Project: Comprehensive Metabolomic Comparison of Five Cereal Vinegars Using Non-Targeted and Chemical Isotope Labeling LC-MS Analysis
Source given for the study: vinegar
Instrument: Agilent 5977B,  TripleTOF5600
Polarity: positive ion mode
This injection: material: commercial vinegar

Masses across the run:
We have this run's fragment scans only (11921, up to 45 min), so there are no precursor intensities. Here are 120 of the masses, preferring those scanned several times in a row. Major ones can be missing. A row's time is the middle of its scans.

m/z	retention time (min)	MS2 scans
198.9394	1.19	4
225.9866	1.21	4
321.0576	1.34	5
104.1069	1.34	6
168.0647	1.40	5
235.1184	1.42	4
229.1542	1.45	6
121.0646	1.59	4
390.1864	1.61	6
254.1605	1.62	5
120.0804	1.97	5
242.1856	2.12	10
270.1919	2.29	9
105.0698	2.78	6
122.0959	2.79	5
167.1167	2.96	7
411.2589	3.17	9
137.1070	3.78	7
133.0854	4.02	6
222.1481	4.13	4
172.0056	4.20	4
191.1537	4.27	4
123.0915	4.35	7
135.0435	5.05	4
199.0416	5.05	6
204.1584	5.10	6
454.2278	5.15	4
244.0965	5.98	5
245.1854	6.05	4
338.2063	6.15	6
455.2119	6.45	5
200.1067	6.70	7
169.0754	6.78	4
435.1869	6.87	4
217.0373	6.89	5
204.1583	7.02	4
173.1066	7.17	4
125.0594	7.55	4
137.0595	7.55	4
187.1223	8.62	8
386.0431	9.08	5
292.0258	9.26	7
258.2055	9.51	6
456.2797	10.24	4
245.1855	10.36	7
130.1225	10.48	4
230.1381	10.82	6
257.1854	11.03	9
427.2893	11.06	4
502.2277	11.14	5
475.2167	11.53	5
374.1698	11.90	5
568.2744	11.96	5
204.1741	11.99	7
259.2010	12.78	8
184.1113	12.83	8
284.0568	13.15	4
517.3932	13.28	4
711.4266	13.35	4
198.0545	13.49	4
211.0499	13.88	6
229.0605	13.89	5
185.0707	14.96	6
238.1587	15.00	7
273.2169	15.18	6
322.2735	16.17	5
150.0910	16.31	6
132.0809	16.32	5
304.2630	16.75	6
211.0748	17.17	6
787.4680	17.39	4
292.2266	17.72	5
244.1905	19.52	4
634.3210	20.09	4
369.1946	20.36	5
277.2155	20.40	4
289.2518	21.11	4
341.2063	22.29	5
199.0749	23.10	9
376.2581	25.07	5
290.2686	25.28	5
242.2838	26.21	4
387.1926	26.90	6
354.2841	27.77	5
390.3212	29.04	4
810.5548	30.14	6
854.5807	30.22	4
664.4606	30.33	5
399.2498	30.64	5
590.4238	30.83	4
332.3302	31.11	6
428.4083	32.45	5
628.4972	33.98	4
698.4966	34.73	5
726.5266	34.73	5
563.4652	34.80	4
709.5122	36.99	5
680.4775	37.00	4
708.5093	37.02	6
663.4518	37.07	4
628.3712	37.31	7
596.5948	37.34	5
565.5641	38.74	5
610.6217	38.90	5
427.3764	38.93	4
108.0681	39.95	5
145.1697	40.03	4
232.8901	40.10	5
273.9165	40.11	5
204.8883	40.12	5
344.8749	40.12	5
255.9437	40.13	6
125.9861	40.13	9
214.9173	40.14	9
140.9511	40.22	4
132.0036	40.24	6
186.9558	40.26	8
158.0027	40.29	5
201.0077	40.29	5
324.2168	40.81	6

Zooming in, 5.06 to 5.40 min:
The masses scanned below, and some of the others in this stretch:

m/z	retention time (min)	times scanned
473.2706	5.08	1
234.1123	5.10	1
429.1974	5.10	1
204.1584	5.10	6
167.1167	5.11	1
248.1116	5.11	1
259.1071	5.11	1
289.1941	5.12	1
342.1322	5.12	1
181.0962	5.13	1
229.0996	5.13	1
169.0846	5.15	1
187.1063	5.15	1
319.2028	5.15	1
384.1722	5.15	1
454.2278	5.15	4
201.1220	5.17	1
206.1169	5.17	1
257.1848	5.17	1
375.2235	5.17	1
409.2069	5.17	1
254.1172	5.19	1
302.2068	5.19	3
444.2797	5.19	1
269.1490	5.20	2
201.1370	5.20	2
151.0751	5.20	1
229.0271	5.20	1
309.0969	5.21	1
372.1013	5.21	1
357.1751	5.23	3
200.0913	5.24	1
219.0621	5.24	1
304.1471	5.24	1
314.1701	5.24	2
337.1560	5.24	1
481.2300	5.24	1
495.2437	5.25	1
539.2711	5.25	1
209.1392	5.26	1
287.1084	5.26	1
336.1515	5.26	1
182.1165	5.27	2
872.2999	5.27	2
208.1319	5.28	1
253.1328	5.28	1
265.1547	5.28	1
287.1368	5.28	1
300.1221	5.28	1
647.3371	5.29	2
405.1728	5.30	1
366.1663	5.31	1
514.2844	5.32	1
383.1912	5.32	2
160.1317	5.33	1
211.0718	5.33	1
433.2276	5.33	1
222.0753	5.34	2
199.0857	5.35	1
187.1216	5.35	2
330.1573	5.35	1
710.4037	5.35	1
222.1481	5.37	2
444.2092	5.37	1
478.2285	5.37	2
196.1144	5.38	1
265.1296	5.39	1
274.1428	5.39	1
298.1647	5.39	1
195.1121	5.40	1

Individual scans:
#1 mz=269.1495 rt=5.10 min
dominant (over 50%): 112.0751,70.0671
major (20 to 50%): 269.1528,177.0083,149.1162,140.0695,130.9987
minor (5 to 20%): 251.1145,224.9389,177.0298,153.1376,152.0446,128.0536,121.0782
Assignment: Small ions: 149.1162 C7H17O3+. No formula scored well. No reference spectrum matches.

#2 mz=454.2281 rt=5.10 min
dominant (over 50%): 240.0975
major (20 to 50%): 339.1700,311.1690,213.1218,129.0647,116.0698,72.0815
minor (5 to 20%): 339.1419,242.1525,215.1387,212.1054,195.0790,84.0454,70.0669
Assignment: C20H32N5O7+; most likely C20H31N5O7 as [M+H]+. No structure assigned. (p = 0.96).
Candidates for C20H31N5O7 [M+H]+, with the chance of each:
CC(C)C(NC(=O)C(CCC(N)=O)NC(=O)C1CCC(=O)N1)C(=O)N1CCCC1C(=O)O (in silico) 0.17
not listed 0.83
Peaks:
72.0815: C4H10N+
84.0454: C4H6NO+
116.0698: C5H10NO2+
195.0790: C12H9N3+•
213.1218: C8H15N5O2+•
215.1387: C10H19N2O3+
240.0975: C10H14N3O4+

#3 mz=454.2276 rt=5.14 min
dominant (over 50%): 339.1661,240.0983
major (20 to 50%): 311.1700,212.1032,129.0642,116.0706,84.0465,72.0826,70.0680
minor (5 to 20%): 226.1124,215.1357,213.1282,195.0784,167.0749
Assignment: C20H32N5O7+; most likely C20H31N5O7 as [M+H]+. No structure assigned. (p = 0.97). Likely class: Polypeptides.
Candidates for C20H31N5O7 [M+H]+, with the chance of each:
CC(C)C(NC(=O)C(CCC(N)=O)NC(=O)C1CCC(=O)N1)C(=O)N1CCCC1C(=O)O (in silico) 0.17
not listed 0.83
Peaks:
116.0706: C5H10NO2+
195.0784: C12H9N3+•
212.1032: C9H14N3O3+
213.1282: C15H17O+
240.0983: C10H14N3O4+
311.1700: C14H23N4O4+
339.1661: C15H23N4O5+

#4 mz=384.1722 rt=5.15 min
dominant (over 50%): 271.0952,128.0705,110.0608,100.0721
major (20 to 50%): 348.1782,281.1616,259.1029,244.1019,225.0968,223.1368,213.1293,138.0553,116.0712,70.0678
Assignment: Small ions: 116.0712 C5H10NO2+, 110.0608 C6H8NO+. No formula scored well. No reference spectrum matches.

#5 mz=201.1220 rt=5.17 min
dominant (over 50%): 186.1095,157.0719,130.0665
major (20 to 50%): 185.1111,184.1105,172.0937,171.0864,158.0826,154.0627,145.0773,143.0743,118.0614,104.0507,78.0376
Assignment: No formula scored well. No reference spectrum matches.

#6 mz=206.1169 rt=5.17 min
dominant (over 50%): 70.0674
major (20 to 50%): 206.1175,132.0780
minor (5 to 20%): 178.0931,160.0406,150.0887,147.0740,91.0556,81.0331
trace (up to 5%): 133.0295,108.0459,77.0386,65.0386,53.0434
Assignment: Best ion formula, uncertain: C12H16NO2+. Another ion of the same compound would help confirm this. Much of the strong signal is not assigned to this ion.

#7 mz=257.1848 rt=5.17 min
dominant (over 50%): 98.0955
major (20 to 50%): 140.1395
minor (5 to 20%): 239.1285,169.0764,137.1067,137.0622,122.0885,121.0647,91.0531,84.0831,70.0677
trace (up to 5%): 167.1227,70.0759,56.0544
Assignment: C13H25N2O3+; most likely C13H24N2O3 as [M+H]+. No structure assigned. (p = 0.78).
Peaks:
98.0955: C6H12N+
121.0647: C8H9O+
137.1067: C8H13N2+

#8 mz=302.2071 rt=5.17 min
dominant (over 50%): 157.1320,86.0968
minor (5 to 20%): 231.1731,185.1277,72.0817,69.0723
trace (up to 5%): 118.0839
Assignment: Best ion formula, uncertain: C14H28N3O4+. This spectrum alone may not be enough to confirm it. (p = 0.75).
Candidates for C14H27N3O4 [M+H]+, with the chance of each:
Val-Ala-Ile, CCC(C)C(NC(=O)C(C)NC(=O)C(N)C(C)C)C(=O)O 0.14
Val-Ala-Leu, CC(C)CC(NC(=O)C(C)NC(=O)C(N)C(C)C)C(=O)O 0.07
not listed 0.79
Peaks:
72.0817: C4H10N+
86.0968: C5H12N+
185.1277: C9H17N2O2+

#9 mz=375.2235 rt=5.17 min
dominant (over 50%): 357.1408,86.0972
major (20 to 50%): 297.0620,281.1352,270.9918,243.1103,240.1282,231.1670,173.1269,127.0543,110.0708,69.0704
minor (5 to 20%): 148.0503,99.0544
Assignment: Small ions: 127.0543 C10H7+, 110.0708 C5H8N3+, 86.0972 C5H12N+, 69.0704 C5H9+. No formula scored well. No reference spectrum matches.

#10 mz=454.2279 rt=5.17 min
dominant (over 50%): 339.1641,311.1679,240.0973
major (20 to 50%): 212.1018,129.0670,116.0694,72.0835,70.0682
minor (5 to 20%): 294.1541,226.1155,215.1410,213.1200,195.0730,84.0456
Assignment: C20H32N5O7+; most likely C20H31N5O7 as [M+H]+. No structure assigned. (p = 0.98).
Candidates for C20H31N5O7 [M+H]+, with the chance of each:
CC(C)C(NC(=O)C(CCC(N)=O)NC(=O)C1CCC(=O)N1)C(=O)N1CCCC1C(=O)O (in silico) 0.17
not listed 0.83
Peaks:
129.0670: C5H9N2O2+
195.0730: C4H11N4O5+
212.1018: C9H14N3O3+
213.1200: C5H17N4O5+
215.1410: C13H17N3+•
226.1155: C5H16N5O5+
240.0973: C10H14N3O4+
294.1541: C12H24NO7+

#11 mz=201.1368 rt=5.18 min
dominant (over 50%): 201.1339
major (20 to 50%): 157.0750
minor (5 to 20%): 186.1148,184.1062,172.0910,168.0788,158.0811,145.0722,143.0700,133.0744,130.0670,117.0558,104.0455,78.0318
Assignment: Mass differences fit C5H8 to 133.0744. No formula scored well. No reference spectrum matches.

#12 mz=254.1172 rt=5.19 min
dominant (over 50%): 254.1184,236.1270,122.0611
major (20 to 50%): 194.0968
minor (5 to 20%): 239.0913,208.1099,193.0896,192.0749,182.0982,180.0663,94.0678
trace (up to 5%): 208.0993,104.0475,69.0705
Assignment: Mass differences fit C2H4O2 to 194.0968. Small ions: 122.0611 C7H8NO+. No formula scored well. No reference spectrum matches.

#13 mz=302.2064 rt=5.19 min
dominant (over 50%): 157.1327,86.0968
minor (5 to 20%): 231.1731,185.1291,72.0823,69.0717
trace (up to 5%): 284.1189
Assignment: Tentatively Ala-Ile-Val, CCC(C)C(NC(=O)C(C)N)C(=O)NC(C(=O)O)C(C)C or a related isomer (C14H27N3O4, [M+H]+). (p = 0.59).
Peaks:
86.0968: C5H12N+
157.1327: C8H17N2O+
185.1291: C9H17N2O2+

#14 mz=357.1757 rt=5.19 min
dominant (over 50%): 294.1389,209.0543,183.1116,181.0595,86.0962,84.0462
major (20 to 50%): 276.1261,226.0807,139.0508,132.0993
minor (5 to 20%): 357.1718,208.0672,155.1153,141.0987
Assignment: Best ion formula, uncertain: C15H25N4O6+. This scan alone may not settle the call.

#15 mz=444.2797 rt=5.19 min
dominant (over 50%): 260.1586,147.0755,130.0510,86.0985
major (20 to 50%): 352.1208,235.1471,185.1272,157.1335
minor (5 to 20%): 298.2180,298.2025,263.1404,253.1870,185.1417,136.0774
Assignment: C20H38N5O6+; most likely C20H37N5O6 as [M+H]+. No structure assigned. (p = 0.95).
Peaks:
130.0510: C5H8NO3+
157.1335: C8H17N2O+
253.1870: C9H25N4O4+

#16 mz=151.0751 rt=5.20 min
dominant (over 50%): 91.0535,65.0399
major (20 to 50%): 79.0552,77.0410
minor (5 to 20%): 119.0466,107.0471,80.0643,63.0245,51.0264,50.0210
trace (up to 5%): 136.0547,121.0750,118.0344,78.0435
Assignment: The ion is C9H11O2+.

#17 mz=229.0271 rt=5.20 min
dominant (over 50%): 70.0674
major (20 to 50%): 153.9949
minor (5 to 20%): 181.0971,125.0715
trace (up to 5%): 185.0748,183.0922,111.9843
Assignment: Best ion formula, uncertain: C8H9N2O4S+. This spectrum alone may not be enough to confirm it. Much of the strong signal is not assigned to this ion.

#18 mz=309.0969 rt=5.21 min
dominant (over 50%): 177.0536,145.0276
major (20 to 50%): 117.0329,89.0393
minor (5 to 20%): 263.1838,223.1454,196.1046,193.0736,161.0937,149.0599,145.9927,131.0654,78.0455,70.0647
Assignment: C15H17O7+; most likely C15H16O7 as [M+H]+. No structure assigned. (p = 0.83). Likely class: Cinnamic acids and derivatives.
Peaks:
78.0455: C6H6+•
89.0393: C7H5+
117.0329: C8H5O+
145.0276: C9H5O2+
149.0599: C9H9O2+
177.0536: C10H9O3+

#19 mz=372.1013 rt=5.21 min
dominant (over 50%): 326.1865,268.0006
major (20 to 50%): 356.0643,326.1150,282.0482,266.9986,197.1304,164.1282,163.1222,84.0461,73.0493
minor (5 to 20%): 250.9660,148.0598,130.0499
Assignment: Small ions: 164.1282 C7H18NO3+, 130.0499 C5H8NO3+. No formula scored well. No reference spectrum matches.

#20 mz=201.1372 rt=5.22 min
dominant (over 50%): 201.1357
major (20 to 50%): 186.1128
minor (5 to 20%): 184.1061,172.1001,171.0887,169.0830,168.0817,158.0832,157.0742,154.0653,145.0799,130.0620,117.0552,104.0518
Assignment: No formula scored well. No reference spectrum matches.

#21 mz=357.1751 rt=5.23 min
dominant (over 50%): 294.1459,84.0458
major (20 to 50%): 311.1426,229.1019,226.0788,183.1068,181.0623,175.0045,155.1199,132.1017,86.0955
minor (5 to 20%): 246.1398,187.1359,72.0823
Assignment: Best ion formula, uncertain: C15H25N4O6+.

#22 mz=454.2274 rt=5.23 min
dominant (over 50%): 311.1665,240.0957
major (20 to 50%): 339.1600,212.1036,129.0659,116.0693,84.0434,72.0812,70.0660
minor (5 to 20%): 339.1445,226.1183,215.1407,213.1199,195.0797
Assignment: C20H32N5O7+; most likely C20H31N5O7 as [M+H]+. No structure assigned. (p = 0.96).
Candidates for C20H31N5O7 [M+H]+, with the chance of each:
CC(C)C(NC(=O)C(CCC(N)=O)NC(=O)C1CCC(=O)N1)C(=O)N1CCCC1C(=O)O (in silico) 0.17
not listed 0.83
Peaks:
70.0660: C4H8N+
72.0812: C4H10N+
129.0659: C5H9N2O2+
195.0797: C14H11O+
212.1036: C9H14N3O3+
213.1199: C5H17N4O5+
215.1407: C10H19N2O3+
226.1183: C10H16N3O3+
339.1600: C19H21N3O3+•

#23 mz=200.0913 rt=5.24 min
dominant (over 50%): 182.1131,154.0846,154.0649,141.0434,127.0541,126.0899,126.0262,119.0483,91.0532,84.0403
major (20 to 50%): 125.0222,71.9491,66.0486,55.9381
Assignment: Best ion formula, uncertain: C9H14NO4+.

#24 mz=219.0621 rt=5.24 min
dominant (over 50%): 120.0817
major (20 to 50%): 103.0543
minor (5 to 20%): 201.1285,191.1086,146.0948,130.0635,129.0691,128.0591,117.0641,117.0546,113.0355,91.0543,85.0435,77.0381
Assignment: Small ions: 117.0546 C5H9O3+, 103.0543 C8H7+, 91.0543 C7H7+, 77.0381 C6H5+. No formula scored well. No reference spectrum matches.

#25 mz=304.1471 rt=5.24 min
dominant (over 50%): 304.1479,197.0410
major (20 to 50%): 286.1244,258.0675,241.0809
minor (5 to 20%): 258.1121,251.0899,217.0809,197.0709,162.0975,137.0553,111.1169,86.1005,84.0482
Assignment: Small ions: 111.1169 C8H15+. No formula scored well. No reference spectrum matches.

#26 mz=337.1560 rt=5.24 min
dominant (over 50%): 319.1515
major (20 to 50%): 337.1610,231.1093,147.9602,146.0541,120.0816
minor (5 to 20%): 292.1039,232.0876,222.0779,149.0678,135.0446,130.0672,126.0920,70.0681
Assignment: Small ions: 126.0920 C7H12NO+, 120.0816 C8H10N+. No formula scored well. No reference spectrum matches.

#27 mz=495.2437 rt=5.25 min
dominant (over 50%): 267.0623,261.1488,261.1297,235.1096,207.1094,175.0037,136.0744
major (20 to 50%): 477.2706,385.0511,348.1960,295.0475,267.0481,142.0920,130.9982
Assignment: Best ion formula, uncertain: C23H35N4O8+. (p = 0.57).
Peaks:
130.9982: C4H3O5+
136.0744: C6H8N4+•
207.1094: C6H15N4O4+
235.1096: C15H13N3+•
261.1488: C16H21O3+
267.0481: C10H9N3O6+•
267.0623: C11H11N2O6+
348.1960: C21H24N4O+•

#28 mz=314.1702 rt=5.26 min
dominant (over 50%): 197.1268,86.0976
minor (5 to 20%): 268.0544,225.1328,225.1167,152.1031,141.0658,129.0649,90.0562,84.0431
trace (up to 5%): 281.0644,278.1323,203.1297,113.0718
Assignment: Small ions: 90.0562 C3H8NO2+, 86.0976 C5H12N+. No formula scored well. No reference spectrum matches.

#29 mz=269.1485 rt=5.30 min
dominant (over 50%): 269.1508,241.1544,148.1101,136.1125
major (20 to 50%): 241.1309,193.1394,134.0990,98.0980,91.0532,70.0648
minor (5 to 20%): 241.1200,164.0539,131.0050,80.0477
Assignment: Mass differences fit CO to 241.1544. Small ions: 136.1125 C9H14N+, 70.0648 C4H8N+. Candidate ion formulas, none certain: C13H21N2O4+ 0.22. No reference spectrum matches.

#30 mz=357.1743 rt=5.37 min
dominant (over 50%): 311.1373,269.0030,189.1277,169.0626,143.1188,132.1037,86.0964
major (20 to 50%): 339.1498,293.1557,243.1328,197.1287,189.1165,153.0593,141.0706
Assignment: Best ion formula, uncertain: C15H25N4O6+. This scan alone may not settle the call. (p = 0.71).
Peaks:
86.0964: C5H12N+
141.0706: C11H9+
143.1188: C7H15N2O+
169.0626: C10H7N3+•
189.1277: C13H17O+
197.1287: C10H17N2O2+
243.1328: C11H19N2O4+

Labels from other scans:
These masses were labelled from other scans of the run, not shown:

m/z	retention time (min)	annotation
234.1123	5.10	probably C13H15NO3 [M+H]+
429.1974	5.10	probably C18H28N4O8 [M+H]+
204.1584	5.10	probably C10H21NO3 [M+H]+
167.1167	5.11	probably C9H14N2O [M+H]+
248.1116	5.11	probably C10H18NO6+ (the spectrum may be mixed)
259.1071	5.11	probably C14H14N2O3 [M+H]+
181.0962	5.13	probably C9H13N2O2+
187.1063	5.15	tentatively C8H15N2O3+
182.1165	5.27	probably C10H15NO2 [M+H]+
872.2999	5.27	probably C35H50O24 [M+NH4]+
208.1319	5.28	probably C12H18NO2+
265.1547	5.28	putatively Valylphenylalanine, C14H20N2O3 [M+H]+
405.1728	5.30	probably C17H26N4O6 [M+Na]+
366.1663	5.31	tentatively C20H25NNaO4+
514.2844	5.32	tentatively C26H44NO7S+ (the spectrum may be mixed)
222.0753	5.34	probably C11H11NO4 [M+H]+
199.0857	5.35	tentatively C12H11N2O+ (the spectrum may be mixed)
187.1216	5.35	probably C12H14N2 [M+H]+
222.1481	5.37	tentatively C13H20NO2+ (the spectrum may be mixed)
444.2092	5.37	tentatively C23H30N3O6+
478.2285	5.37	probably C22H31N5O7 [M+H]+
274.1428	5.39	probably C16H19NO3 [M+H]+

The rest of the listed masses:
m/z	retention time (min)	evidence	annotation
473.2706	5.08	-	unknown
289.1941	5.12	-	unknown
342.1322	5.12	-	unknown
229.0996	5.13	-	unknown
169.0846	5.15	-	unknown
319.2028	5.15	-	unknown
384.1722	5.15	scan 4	unknown
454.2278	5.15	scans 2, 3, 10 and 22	probably C20H31N5O7 [M+H]+
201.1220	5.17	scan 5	unknown
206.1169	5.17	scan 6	tentatively C12H16NO2+ (the spectrum may be mixed)
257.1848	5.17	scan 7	probably C13H24N2O3 [M+H]+
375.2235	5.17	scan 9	unknown
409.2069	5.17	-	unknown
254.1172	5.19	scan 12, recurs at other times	unknown (perhaps background, or a peak's tail)
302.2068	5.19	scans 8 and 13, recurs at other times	tentatively Ala-Ile-Val or an isomer, C14H27N3O4 [M+H]+ (perhaps background, or a peak's tail)
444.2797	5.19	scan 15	probably C20H37N5O6 [M+H]+
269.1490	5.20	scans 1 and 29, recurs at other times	unknown (perhaps background, or a peak's tail)
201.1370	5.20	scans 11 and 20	unknown
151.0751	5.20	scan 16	probably C9H11O2+
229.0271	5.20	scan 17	tentatively C8H9N2O4S+ (the spectrum may be mixed)
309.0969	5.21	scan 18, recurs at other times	probably C15H16O7 [M+H]+ (perhaps background, or a peak's tail)
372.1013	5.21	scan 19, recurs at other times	unknown (perhaps background, or a peak's tail)
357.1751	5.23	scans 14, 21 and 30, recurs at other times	tentatively C15H25N4O6+ (perhaps background, or a peak's tail)
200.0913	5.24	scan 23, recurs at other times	tentatively C9H14NO4+ (perhaps background, or a peak's tail)
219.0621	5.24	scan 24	unknown
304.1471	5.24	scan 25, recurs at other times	unknown (perhaps background, or a peak's tail)
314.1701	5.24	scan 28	unknown
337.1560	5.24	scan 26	unknown
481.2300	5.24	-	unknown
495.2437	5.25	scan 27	tentatively C23H35N4O8+
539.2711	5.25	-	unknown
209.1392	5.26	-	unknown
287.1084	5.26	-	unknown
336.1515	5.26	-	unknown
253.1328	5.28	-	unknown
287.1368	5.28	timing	probably [M+Na]+ of the molecule that gives 265.1547 (putatively Valylphenylalanine)
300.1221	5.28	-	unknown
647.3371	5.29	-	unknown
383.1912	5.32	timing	probably [M+H]+ of the molecule that gives 405.1728 (C17H26N4O6)
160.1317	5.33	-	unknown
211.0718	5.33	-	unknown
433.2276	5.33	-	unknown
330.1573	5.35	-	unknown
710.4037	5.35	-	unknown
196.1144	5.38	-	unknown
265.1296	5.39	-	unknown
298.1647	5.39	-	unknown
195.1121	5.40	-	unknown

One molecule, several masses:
- At 5.28 min, 2 masses probably come from one molecule, putatively Valylphenylalanine (C14H20N2O3): 265.1547 [M+H]+ and 287.1368 [M+Na]+.
- At 5.30 min, 2 masses probably come from one molecule, C17H26N4O6: 405.1728 [M+Na]+ and 383.1912 [M+H]+.